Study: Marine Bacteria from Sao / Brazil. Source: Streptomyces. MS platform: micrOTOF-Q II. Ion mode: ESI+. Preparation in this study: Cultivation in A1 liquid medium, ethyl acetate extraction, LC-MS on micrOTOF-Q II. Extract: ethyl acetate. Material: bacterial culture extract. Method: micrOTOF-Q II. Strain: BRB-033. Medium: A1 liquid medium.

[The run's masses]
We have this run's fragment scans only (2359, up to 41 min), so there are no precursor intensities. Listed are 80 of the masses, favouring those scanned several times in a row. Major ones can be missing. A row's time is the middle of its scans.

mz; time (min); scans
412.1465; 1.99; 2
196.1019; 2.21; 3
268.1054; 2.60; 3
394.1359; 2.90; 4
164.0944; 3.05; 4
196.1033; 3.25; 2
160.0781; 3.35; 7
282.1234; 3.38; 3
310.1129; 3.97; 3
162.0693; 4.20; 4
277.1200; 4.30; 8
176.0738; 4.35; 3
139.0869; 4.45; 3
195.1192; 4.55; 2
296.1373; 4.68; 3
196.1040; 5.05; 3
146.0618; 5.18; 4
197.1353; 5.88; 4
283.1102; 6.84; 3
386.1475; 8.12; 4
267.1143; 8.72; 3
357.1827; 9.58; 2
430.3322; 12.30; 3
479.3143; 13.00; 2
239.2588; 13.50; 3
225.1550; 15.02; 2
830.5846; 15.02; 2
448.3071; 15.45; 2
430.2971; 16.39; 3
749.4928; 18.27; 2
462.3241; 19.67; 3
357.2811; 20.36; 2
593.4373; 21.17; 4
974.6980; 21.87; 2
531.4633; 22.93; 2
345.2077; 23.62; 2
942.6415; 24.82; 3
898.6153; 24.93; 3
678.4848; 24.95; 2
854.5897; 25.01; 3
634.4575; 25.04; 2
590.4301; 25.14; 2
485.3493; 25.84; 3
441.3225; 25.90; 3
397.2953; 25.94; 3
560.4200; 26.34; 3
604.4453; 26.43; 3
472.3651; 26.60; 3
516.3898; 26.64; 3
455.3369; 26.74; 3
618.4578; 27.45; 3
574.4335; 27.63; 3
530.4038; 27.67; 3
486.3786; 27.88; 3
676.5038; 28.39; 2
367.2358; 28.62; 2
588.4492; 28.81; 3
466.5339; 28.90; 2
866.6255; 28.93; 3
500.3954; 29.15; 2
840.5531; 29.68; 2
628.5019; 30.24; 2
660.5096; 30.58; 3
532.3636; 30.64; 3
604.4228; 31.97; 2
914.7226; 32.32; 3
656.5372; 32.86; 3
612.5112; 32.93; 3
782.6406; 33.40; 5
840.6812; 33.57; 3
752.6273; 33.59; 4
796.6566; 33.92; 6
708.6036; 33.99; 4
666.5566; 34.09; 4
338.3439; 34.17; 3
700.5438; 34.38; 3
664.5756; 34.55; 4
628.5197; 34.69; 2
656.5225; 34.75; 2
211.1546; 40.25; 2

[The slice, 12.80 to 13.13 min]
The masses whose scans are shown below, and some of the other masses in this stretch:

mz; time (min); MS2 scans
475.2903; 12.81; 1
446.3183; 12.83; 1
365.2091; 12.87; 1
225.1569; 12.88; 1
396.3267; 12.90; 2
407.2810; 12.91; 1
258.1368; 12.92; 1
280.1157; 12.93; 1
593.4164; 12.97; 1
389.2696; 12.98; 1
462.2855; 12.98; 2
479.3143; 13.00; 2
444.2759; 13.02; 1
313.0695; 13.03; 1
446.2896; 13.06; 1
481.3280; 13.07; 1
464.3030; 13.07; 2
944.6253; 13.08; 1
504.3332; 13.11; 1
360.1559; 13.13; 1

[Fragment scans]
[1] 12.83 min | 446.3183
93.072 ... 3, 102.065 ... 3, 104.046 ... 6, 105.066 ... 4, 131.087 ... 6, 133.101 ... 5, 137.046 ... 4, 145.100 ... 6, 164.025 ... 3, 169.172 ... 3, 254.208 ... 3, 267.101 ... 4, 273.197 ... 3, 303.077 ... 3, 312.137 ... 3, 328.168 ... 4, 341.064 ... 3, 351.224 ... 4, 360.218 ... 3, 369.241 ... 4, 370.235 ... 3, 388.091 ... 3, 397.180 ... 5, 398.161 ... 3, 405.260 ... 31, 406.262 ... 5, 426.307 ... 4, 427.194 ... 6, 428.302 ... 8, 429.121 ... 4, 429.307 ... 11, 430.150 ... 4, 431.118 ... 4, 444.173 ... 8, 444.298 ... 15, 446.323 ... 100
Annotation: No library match. Formula: undetermined. Precursor loses H2O to 428.302, HF to 426.307.

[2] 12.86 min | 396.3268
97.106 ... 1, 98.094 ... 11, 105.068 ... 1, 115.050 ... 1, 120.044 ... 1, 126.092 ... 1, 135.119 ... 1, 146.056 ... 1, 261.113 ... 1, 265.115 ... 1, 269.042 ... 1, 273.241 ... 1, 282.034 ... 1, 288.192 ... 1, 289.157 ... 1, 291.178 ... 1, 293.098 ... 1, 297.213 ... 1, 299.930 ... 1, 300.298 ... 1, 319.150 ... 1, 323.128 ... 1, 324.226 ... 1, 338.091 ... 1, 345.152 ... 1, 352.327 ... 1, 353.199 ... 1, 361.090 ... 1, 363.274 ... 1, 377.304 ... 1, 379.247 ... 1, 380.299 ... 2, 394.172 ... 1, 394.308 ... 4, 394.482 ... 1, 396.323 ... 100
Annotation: Composition C27H42NO+; not identified further. A better scan would help confirm this.

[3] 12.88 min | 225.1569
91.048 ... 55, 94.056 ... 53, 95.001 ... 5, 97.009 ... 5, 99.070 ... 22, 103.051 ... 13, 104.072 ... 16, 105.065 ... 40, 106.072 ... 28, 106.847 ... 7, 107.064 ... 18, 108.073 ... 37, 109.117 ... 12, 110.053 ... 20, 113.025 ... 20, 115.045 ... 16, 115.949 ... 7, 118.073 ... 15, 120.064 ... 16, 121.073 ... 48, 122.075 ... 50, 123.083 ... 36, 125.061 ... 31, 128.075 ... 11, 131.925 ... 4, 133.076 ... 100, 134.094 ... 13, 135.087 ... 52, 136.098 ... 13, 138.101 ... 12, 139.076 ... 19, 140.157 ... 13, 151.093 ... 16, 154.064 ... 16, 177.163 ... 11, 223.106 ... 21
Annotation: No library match. Formula: undetermined. Precursor loses C3H9NO2 to 134.094. Small ions: 120.064 C4H10NO3+.

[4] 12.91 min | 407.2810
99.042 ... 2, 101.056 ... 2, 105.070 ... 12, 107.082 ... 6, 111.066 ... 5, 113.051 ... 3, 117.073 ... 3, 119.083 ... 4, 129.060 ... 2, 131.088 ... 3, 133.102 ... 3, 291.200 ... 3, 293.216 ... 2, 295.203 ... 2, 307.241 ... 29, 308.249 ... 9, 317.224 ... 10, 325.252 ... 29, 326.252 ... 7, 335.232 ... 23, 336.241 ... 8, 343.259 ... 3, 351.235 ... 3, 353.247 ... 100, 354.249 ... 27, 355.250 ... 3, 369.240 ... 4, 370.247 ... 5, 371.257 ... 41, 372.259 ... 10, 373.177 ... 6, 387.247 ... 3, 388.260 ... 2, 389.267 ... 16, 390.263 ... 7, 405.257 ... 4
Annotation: Likely 3-alpha-7-beta-12-keto, CC(CCC(=O)O)C1CCC2C3C(O)CC4CC(O)CCC4(C)C3CC(=O)C12C or a close isomer (C24H38O5, [M+H]+). (p = 0.85). Class: Steroids and steroid derivatives.
Candidates for C24H38O5 [M+H]+, with the chance of each:
31% 3-alpha-7-beta-12-keto, CC(CCC(=O)O)C1CCC2C3C(O)CC4CC(O)CCC4(C)C3CC(=O)C12C
4% 3alpha,12beta-Dihydroxy-11-oxo-5beta-cholan-24-oic Acid, CC(CCC(=O)O)C1CCC2C3CCC4CC(O)CCC4(C)C3C(=O)C(O)C12C
3% 3alpha,9alpha-Dihydroxy-11-oxo-5beta-cholan-24-oic Acid, CC(CCC(=O)O)C1CCC2C3CCC4CC(O)CCC4(C)C3(O)C(=O)CC12C
3% CC(CCC(=O)O)C1CCC2C3C(O)C(=O)C4CC(O)CCC4(C)C3CCC12C
59% not listed
Annotated peaks:
389.267 = C24H37O4+ (H2O lost)
371.257 = C24H35O3+ (2 H2O lost)
353.247 = C24H33O2+ (3 H2O lost)
335.232 = C24H31O+
325.252 = C23H33O+
317.224 = C24H29+
307.241 = C23H31+
105.070 = C8H9+

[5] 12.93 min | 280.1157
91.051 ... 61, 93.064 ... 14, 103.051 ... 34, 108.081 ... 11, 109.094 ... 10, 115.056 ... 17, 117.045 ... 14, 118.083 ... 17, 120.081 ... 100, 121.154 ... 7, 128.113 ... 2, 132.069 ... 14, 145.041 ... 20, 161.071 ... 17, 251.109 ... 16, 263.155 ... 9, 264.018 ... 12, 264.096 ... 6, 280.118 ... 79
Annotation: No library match. Candidate ion formulas, none certain: C9H18N3O7+, score 0.12. Small ions: 108.081 C7H10N+.

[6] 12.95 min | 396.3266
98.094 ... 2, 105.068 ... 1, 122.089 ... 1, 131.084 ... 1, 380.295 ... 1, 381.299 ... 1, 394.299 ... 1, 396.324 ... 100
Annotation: C27H42NO+; most likely C27H41NO as [M+H]+. No structure assigned. A better scan would help confirm this. (p = 0.73).
Annotated peaks:
396.324 = C27H42NO+ precursor
380.295 = C26H38NO+ (CH4 lost)
131.084 = C10H11+
105.068 = C8H9+
98.094 = C6H12N+

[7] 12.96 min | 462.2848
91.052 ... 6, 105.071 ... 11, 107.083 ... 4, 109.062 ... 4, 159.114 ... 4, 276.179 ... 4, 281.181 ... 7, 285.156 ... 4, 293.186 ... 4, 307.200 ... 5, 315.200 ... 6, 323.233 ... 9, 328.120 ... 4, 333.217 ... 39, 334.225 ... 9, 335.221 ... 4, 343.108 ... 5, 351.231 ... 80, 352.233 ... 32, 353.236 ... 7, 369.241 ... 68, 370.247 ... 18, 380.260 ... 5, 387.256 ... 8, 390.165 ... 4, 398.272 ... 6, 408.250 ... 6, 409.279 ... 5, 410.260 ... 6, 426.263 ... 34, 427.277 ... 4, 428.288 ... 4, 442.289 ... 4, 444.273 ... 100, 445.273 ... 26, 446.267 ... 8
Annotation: Best ion formula, uncertain: C26H40NO6+. (p = 0.86).
Annotated peaks:
444.273 = C26H38NO5+ (H2O lost)
426.263 = C26H36NO4+ (2 H2O lost)
408.250 = C26H34NO3+ (3 H2O lost)
380.260 = C25H34NO2+
369.241 = C24H33O3+ (C2H7NO3 lost)
351.231 = C24H31O2+
333.217 = C24H29O+
323.233 = C23H31O+ (C3H9NO5 lost)
105.071 = C8H9+
91.052 = C7H7+

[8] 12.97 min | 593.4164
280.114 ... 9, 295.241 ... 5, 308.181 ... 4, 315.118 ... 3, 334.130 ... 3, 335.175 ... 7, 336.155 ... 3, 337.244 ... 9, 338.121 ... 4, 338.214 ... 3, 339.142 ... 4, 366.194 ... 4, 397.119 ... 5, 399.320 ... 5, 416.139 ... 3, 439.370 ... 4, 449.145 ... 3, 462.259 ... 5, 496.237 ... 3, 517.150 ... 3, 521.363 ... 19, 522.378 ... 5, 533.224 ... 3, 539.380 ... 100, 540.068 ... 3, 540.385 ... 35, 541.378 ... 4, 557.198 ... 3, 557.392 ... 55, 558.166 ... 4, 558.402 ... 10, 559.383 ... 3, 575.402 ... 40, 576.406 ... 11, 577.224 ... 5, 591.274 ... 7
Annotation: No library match. Formula: undetermined. Precursor loses H2O to 575.402, 2 H2O to 557.392, 3 H2O to 539.380.

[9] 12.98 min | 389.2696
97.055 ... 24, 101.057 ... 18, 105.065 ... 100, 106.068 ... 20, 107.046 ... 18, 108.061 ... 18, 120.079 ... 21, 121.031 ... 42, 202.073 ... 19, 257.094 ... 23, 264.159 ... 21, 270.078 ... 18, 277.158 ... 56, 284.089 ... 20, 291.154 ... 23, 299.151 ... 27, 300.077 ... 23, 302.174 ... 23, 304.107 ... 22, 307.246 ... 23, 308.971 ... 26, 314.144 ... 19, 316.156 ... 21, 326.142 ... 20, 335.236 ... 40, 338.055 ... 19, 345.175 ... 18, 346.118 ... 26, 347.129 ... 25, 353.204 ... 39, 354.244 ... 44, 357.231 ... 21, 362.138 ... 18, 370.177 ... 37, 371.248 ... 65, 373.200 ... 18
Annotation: Best ion formula, uncertain: C24H37O4+. This ion alone may not settle the call. Some main peaks are unassigned, so the spectrum may be mixed.

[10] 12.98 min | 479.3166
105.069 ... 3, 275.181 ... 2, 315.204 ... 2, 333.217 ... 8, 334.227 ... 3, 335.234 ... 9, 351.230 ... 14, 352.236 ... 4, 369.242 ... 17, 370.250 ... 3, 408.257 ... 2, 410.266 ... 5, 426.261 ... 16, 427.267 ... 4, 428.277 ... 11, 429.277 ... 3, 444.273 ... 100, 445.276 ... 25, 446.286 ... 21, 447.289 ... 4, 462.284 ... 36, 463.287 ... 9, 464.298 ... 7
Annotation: Best ion formula, uncertain: C26H43N2O6+. (p = 0.68).
Annotated peaks:
462.284 = C26H40NO6+ (NH3 lost)
444.273 = C26H38NO5+ (H2O + NH3 lost)
426.261 = C26H36NO4+ (2 H2O + NH3 lost)
369.242 = C24H33O3+
351.230 = C24H31O2+

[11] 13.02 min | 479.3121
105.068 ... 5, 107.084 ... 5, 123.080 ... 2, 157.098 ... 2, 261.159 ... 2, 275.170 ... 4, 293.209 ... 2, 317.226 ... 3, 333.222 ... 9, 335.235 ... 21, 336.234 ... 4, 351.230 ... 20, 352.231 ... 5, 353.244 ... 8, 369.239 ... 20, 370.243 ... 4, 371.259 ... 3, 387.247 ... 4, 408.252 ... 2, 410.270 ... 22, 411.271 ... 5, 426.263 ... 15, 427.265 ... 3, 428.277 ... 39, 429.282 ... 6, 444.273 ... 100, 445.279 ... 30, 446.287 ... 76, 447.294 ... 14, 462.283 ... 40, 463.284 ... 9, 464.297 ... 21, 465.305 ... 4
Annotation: Best ion formula, uncertain: C26H43N2O6+. (p = 0.68).
Annotated peaks:
462.283 = C26H40NO6+ (NH3 lost)
444.273 = C26H38NO5+ (H2O + NH3 lost)
426.263 = C26H36NO4+ (2 H2O + NH3 lost)
351.230 = C24H31O2+
335.235 = C24H31O+
107.084 = C8H11+
105.068 = C8H9+

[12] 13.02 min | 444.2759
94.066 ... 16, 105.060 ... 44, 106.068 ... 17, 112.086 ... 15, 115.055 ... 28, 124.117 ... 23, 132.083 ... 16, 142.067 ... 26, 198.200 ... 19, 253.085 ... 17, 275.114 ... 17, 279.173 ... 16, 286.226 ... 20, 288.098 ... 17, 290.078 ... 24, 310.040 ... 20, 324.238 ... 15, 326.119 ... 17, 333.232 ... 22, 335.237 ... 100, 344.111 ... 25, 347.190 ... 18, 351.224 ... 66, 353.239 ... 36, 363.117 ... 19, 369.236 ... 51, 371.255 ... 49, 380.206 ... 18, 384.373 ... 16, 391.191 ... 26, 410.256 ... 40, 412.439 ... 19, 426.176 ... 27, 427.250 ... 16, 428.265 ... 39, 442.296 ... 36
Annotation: Best ion formula, uncertain: C26H38NO5+. Some main peaks are unassigned, so the spectrum may be mixed.

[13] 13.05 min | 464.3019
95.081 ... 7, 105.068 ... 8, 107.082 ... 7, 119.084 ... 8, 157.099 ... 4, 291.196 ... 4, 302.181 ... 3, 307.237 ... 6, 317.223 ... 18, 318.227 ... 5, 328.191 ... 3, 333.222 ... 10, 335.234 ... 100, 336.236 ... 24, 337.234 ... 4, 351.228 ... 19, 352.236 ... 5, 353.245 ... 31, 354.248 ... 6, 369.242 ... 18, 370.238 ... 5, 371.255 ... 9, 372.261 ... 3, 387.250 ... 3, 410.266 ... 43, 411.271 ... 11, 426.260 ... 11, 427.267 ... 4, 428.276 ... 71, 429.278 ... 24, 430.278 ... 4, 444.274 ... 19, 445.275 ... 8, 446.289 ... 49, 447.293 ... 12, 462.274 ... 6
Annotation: Composition C26H42NO6+; not identified further. (p = 1.00).
Annotated peaks:
446.289 = C26H40NO5+ (H2O lost)
428.276 = C26H38NO4+ (2 H2O lost)
410.266 = C26H36NO3+ (3 H2O lost)
371.255 = C24H35O3+ (C2H7NO3 lost)
370.238 = C23H32NO3+
369.242 = C24H33O3+
353.245 = C24H33O2+
351.228 = C24H31O2+
335.234 = C24H31O+
317.223 = C24H29+
307.237 = C23H31+
157.099 = C12H13+
119.084 = C9H11+
105.068 = C8H9+

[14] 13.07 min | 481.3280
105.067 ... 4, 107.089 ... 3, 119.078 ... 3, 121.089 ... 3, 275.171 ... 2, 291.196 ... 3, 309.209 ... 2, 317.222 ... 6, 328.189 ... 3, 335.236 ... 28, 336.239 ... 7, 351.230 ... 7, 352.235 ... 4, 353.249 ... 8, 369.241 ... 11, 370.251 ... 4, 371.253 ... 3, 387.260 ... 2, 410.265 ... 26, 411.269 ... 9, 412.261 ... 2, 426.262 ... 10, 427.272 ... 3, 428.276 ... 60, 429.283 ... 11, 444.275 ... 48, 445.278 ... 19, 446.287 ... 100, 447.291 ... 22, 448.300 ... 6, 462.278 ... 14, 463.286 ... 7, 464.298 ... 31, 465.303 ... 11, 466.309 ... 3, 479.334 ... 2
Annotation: C26H45N2O6+; most likely C26H41NO6 as [M+NH4]+. No structure assigned. (p = 0.94).
Candidates for C26H41NO6 [M+NH4]+, with the chance of each:
12% 7-oxo-glycodeoxycholate, CC(CCC(=O)NCC(=O)O)C1CCC2C3C(=O)CC4CC(O)CCC4(C)C3CC(O)C12C
88% not listed
Annotated peaks:
464.298 = C26H42NO6+ (NH3 lost)
446.287 = C26H40NO5+ (H2O + NH3 lost)
428.276 = C26H38NO4+ (2 H2O + NH3 lost)
410.265 = C26H36NO3+
369.241 = C24H33O3+
353.249 = C24H33O2+
335.236 = C24H31O+
105.067 = C3H9N2O2+

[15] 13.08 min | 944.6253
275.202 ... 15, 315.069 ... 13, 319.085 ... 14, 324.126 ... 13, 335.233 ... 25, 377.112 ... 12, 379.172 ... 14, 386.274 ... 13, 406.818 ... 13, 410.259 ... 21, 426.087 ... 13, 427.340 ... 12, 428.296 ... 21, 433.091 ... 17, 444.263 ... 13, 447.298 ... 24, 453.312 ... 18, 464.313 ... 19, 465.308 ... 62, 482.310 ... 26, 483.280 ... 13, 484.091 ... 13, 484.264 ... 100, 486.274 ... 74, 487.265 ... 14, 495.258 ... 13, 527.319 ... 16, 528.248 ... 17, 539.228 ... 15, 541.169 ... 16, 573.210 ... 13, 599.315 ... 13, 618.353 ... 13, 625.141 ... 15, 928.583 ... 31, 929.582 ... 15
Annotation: C52H86N3O12+; most likely C26H41NO6 as [2M+NH4]+. No structure assigned. (p = 0.84). Class: Steroids and steroid derivatives. This ion alone may not settle the call.
Annotated peaks:
928.583 = C51H82N3O12+ (CH4 lost)
618.353 = C29H52N3O11+
528.248 = C24H38N3O10+
427.340 = C25H47O5+
324.126 = C12H22NO9+
275.202 = C18H27O2+

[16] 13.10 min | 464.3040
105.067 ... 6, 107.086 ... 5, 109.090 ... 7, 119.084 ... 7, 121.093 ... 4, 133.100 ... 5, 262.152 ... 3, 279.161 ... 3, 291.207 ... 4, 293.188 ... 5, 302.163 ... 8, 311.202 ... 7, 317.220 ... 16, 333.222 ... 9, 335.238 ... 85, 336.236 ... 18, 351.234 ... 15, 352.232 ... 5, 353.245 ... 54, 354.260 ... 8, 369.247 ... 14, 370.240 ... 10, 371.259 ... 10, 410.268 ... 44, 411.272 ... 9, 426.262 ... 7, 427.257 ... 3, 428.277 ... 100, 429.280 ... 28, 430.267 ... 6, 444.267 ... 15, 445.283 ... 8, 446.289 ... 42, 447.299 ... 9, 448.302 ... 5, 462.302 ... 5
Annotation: Appears at about the same time as scan 14, and together they fit one molecule, C26H41NO6, as [M+NH4]+ there and [M+H]+ here. The ion is then C26H42NO6+.
Candidates for C26H41NO6 [M+H]+, with the chance of each:
17% 7-oxo-glycodeoxycholate, CC(CCC(=O)NCC(=O)O)C1CCC2C3C(=O)CC4CC(O)CCC4(C)C3CC(O)C12C
83% not listed
Annotated peaks:
446.289 = C26H40NO5+ (H2O lost)
428.277 = C26H38NO4+ (2 H2O lost)
410.268 = C26H36NO3+ (3 H2O lost)
371.259 = C24H35O3+ (C2H7NO3 lost)
370.240 = C23H32NO3+
354.260 = C20H36NO4+ (C6H6O2 lost)
353.245 = C24H33O2+
351.234 = C24H31O2+
336.236 = C16H34NO6+ (C10H8 lost)
133.100 = C10H13+
119.084 = C9H11+
107.086 = C8H11+

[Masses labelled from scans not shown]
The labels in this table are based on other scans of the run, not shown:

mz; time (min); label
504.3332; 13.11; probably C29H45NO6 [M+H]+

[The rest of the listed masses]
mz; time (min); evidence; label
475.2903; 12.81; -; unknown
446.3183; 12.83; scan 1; unknown
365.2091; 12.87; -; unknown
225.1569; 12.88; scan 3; unknown
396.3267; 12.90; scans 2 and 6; probably C27H41NO [M+H]+
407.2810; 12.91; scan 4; likely 3-alpha-7-beta-12-keto or an isomer, C24H38O5 [M+H]+
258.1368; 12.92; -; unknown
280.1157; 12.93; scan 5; unknown
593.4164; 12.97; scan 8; unknown
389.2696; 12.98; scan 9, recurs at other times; tentatively C24H37O4+ (the spectrum may be mixed) (perhaps background, or a peak's tail)
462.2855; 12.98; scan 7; tentatively C26H40NO6+
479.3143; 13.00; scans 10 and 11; tentatively C26H43N2O6+
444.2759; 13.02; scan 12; tentatively C26H38NO5+ (the spectrum may be mixed)
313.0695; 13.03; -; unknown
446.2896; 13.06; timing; probably [M+H-H2O]+ of the molecule that gives 464.3030 (C26H41NO6)
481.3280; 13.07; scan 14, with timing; probably [M+NH4]+ of the molecule that gives 464.3030 (C26H41NO6)
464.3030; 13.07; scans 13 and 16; probably C26H41NO6 [M+H]+
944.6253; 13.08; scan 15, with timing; probably [2M+NH4]+ of the molecule that gives 464.3030 (C26H41NO6)
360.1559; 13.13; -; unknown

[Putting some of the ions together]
- At 13.07 min, 4 masses probably come from one molecule, C26H41NO6: 464.3030 [M+H]+, 481.3280 [M+NH4]+, 446.2896 [M+H-H2O]+ and 944.6253 [2M+NH4]+.